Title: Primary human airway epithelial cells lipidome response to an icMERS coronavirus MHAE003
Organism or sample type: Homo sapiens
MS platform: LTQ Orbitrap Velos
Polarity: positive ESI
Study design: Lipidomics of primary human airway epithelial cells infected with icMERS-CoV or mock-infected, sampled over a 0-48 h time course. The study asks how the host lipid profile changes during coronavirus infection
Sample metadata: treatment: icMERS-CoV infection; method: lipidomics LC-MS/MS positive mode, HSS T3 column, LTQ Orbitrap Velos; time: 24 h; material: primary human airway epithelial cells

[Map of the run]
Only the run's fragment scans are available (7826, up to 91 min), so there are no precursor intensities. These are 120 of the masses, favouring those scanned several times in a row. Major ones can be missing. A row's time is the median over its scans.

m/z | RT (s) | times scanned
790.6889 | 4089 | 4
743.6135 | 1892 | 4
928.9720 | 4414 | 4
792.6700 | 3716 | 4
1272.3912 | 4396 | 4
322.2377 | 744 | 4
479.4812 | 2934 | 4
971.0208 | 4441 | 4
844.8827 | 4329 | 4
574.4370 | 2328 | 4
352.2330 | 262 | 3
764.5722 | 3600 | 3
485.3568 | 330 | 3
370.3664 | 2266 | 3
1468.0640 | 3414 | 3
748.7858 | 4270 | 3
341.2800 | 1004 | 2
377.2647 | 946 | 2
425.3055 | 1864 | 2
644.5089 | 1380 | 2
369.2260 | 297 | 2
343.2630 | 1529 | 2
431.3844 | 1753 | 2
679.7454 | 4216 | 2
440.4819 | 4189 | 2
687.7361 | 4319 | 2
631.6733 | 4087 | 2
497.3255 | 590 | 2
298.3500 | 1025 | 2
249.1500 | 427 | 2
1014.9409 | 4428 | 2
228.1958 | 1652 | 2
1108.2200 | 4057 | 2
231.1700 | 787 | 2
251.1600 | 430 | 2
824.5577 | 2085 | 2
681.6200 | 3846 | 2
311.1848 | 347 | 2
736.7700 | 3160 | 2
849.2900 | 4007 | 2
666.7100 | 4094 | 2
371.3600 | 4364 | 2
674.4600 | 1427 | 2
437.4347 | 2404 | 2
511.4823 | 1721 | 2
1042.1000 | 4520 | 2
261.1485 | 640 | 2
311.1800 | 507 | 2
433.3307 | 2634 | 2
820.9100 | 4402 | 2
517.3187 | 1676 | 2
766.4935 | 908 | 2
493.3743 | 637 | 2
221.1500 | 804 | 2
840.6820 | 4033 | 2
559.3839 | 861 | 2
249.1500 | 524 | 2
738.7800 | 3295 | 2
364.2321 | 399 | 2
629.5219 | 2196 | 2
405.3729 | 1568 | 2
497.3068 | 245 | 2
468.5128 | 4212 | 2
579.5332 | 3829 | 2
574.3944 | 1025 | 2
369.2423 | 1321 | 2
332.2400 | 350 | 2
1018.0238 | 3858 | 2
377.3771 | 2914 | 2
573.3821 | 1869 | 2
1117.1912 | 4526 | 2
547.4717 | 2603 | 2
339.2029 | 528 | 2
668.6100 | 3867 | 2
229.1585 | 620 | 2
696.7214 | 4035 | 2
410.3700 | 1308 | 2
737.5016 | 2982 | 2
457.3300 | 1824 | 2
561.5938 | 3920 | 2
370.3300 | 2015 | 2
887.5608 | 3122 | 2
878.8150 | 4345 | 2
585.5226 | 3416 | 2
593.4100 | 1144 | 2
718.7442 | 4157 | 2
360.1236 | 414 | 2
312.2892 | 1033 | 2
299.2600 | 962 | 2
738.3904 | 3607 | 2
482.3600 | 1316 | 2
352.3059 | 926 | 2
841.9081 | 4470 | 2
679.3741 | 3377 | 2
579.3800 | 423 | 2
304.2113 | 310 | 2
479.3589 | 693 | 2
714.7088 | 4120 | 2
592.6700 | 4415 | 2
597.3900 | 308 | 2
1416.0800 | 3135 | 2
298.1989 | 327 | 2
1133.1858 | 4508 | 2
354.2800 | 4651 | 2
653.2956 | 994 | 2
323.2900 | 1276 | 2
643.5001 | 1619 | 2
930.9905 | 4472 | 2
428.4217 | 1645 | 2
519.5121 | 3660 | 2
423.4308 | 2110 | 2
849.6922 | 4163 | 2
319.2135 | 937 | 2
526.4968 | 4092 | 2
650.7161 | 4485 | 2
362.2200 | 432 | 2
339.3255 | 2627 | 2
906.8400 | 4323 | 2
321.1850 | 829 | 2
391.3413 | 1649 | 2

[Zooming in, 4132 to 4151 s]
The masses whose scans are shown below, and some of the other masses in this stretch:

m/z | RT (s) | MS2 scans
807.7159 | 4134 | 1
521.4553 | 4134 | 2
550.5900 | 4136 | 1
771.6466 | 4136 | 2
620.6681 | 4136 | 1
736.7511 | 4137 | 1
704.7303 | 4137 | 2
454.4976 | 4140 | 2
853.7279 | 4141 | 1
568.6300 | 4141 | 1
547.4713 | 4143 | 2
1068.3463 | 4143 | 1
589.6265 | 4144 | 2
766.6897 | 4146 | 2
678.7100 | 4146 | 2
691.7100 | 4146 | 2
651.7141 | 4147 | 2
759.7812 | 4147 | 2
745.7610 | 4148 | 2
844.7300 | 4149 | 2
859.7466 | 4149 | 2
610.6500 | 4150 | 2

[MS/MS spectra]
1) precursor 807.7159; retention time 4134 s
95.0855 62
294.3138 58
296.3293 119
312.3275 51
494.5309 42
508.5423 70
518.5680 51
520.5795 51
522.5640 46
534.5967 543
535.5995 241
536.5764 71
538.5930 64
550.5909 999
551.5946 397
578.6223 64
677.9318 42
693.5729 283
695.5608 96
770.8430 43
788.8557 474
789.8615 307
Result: Ion formula probably C49H95N2O6+. This ion alone may not settle the call.

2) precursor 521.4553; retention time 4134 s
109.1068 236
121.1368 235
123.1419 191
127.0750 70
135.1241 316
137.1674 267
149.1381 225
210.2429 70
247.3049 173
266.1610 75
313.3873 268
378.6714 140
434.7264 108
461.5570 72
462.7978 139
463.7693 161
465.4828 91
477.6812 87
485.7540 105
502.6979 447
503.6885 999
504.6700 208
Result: Ion formula C33H61O4+; adduct and structure open. This scan alone may not settle the call.

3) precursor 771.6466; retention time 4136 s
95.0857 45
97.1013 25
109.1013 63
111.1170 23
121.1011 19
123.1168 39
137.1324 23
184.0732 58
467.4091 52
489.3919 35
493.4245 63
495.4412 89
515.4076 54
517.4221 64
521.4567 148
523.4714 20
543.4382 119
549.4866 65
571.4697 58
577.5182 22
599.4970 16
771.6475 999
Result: Low-mass fragments fit 137.1324 C10H17+, 123.1168 C9H15+, 121.1011 C9H13+, 111.1170 C8H15+, 109.1013 C8H13+, 97.1013 C7H13+, 95.0857 C7H11+. No formula scored well. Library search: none.

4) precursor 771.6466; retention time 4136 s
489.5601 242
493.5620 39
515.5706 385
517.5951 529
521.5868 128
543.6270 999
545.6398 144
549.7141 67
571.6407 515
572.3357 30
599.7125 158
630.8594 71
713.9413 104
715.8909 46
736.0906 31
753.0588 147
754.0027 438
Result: Ion formula C47H88NaO6+; adduct and structure open. This scan alone may not settle the call.

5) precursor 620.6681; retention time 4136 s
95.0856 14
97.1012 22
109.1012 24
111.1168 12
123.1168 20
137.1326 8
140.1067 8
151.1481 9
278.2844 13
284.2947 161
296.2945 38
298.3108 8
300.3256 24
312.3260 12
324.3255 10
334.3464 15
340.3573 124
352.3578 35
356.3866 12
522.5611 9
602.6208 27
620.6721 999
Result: C42H86NO+; most likely C42H85NO as [M+H]+. No structure assigned.
Peak formulas, by exact mass:
- m/z 95.0856 C7H11+
- m/z 97.1012 C7H13+
- m/z 109.1012 C8H13+
- m/z 111.1168 C8H15+
- m/z 123.1168 C9H15+
- m/z 137.1326 C10H17+
- m/z 151.1481 C11H19+
- m/z 278.2844 C19H36N+
- m/z 284.2947 C18H38NO+
- m/z 296.2945 C19H38NO+
- m/z 298.3108 C19H40NO+
- m/z 300.3256 C19H42NO+
- m/z 312.3260 C20H42NO+
- m/z 324.3255 C21H42NO+
- m/z 334.3464 C23H44N+
- m/z 340.3573 C22H46NO+
- m/z 352.3578 C23H46NO+
- m/z 356.3866 C23H50NO+
- m/z 522.5611 C35H72NO+ (loss of C7H14)
- m/z 620.6721 C42H86NO+ (precursor)
Possible structures for C42H85NO [M+H]+ (probability):
- N-icosyldocosanamide, CCCCCCCCCCCCCCCCCCCCCC(=O)NCCCCCCCCCCCCCCCCCCCC: 0.11
- N-tetracosyloctadecanamide, CCCCCCCCCCCCCCCCCCCCCCCCNC(=O)CCCCCCCCCCCCCCCCC: 0.11
- other: 0.78

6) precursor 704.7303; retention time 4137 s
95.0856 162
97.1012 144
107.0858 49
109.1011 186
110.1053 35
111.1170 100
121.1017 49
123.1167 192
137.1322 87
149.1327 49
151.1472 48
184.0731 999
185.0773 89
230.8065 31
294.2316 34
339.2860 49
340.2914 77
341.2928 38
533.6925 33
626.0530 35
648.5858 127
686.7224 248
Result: Precursor loses H2O to 686.7224. Low-mass fragments fit 137.1322 C10H17+, 123.1167 C9H15+, 111.1170 C8H15+, 109.1011 C8H13+, 97.1012 C7H13+, 95.0856 C7H11+. No formula scored well. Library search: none.

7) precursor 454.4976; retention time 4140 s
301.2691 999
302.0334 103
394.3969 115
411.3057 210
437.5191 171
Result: Ion formula C30H64NO+; adduct and structure open. This scan alone may not settle the call.

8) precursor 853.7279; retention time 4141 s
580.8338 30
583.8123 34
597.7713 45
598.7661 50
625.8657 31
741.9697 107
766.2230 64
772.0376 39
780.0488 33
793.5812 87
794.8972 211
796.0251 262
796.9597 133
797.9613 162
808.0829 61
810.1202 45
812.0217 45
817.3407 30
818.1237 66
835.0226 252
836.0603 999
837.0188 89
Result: Ion formula probably C55H97O6+. This scan alone may not settle the call.

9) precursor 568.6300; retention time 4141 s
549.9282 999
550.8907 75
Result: Likely inorganic or metal-containing ion. This scan alone may not settle the call.

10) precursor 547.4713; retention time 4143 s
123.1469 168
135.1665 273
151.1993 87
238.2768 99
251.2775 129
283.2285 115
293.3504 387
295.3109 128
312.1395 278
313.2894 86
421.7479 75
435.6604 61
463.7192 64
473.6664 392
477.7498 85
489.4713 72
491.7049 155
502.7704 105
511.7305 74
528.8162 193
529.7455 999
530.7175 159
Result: Ion formula probably C35H63O4+.

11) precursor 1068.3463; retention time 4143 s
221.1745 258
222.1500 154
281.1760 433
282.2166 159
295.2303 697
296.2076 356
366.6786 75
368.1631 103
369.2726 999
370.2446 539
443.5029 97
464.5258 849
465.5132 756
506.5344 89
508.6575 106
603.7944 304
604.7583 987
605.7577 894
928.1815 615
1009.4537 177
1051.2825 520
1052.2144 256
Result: Likely siloxane background ion. This scan alone may not settle the call.

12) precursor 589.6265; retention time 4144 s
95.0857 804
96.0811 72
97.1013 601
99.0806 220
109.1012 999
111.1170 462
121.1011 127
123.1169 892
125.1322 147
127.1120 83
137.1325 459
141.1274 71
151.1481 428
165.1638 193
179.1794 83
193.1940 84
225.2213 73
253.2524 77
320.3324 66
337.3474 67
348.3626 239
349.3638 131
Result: Ion formula probably C41H81O+.
Peak formulas, by exact mass:
- m/z 95.0857 C7H11+
- m/z 97.1013 C7H13+
- m/z 99.0806 C6H11O+
- m/z 109.1012 C8H13+
- m/z 111.1170 C8H15+
- m/z 121.1011 C9H13+
- m/z 123.1169 C9H15+
- m/z 125.1322 C9H17+
- m/z 127.1120 C8H15O+
- m/z 137.1325 C10H17+
- m/z 141.1274 C9H17O+
- m/z 151.1481 C11H19+
- m/z 165.1638 C12H21+
- m/z 179.1794 C13H23+
- m/z 193.1940 C14H25+
- m/z 225.2213 C15H29O+
- m/z 253.2524 C17H33O+
- m/z 337.3474 C23H45O+

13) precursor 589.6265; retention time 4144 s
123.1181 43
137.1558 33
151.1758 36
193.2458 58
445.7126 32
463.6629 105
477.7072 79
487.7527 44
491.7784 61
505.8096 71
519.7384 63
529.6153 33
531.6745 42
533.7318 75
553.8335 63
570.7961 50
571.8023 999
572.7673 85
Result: Likely inorganic or metal-containing ion.

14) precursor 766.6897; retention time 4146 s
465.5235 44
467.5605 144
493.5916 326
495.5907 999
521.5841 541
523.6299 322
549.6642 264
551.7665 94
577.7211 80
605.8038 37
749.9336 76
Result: Ion formula probably C47H92NO6+.

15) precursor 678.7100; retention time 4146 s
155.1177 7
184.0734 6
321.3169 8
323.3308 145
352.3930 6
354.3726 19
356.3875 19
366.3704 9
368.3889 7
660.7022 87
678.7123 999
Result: Ion formula probably C45H92NO2+.
Peak formulas, by exact mass:
- m/z 321.3169 C22H41O+
- m/z 323.3308 C22H43O+
- m/z 352.3930 C24H50N+
- m/z 354.3726 C23H48NO+
- m/z 356.3875 C23H50NO+
- m/z 368.3889 C24H50NO+
- m/z 660.7022 C45H90NO+ (loss of H2O)
- m/z 678.7123 C45H92NO2+ (precursor)

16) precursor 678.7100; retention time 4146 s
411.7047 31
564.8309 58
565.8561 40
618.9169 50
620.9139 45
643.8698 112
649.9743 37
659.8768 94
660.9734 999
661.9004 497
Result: Ion formula probably C45H92NO2+. This scan alone may not settle the call.

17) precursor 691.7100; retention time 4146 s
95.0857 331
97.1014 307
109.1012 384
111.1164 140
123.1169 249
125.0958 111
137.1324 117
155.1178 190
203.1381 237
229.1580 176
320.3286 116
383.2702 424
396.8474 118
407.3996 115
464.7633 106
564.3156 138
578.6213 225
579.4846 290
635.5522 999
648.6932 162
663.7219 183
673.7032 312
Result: Precursor loses H2O to 673.7032. Low-mass fragments fit 137.1324 C10H17+, 123.1169 C9H15+, 111.1164 C8H15+, 109.1012 C8H13+, 97.1014 C7H13+, 95.0857 C7H11+. No formula scored well. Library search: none.

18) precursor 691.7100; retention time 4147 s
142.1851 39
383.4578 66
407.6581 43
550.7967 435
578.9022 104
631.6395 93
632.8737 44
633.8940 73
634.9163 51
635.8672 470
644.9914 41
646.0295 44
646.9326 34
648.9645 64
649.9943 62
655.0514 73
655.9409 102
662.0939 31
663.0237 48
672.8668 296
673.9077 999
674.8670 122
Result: Likely inorganic or metal-containing ion.

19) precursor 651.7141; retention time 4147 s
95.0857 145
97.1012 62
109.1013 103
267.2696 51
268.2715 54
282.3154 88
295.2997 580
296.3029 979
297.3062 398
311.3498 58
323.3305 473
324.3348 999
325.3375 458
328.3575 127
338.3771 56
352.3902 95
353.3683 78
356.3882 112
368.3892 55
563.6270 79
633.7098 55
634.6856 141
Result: Low-mass fragments fit 109.1013 C8H13+, 97.1012 C7H13+, 95.0857 C7H11+. No formula scored well. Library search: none.

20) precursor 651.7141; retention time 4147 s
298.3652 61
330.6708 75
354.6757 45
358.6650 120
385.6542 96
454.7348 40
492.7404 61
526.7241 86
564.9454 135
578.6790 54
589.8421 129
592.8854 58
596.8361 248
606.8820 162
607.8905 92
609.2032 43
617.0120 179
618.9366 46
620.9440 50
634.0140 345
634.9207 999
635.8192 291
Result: Likely inorganic or metal-containing ion.

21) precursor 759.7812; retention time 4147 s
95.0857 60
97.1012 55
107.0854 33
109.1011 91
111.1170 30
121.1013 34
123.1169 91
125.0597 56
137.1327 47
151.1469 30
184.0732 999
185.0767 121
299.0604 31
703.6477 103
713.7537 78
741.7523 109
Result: Low-mass fragments fit 123.1169 C9H15+, 109.1011 C8H13+, 97.1012 C7H13+, 95.0857 C7H11+. No formula scored well. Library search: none.

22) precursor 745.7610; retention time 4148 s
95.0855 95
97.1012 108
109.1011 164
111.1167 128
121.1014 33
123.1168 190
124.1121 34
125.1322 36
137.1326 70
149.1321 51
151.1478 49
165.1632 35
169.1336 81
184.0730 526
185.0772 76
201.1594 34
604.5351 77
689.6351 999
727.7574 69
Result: Low-mass fragments fit 149.1321 C11H17+, 137.1326 C10H17+, 123.1168 C9H15+, 111.1167 C8H15+, 109.1011 C8H13+, 97.1012 C7H13+, 95.0855 C7H11+. No formula scored well. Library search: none.

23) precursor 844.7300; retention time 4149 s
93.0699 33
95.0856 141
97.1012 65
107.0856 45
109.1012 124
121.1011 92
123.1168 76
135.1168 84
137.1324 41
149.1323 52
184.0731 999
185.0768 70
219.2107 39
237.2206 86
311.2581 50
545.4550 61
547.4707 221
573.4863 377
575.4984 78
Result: Low-mass fragments fit 149.1323 C11H17+, 135.1168 C10H15+, 123.1168 C9H15+, 121.1011 C9H13+, 109.1012 C8H13+, 97.1012 C7H13+, 95.0856 C7H11+. No formula scored well. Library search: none.

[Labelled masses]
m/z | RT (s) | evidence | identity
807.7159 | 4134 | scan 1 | tentatively C49H95N2O6+
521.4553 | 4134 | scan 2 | probably C33H61O4+
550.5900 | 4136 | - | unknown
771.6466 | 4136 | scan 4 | probably C47H88NaO6+
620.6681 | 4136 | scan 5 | probably C42H85NO [M+H]+
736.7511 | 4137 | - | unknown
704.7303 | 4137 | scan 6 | unknown
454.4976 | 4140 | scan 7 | probably C30H64NO+
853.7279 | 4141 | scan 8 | tentatively C55H97O6+
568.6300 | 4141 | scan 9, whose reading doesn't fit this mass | unknown
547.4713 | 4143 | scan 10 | tentatively C35H63O4+
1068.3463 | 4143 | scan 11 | probably a siloxane background ion
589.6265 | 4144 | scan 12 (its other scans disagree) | tentatively C41H81O+
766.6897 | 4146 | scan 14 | tentatively C47H92NO6+
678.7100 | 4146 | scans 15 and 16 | tentatively C45H92NO2+
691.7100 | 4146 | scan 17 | unknown
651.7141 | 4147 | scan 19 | unknown
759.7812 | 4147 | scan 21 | unknown
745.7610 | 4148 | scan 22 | unknown
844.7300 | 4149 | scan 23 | unknown
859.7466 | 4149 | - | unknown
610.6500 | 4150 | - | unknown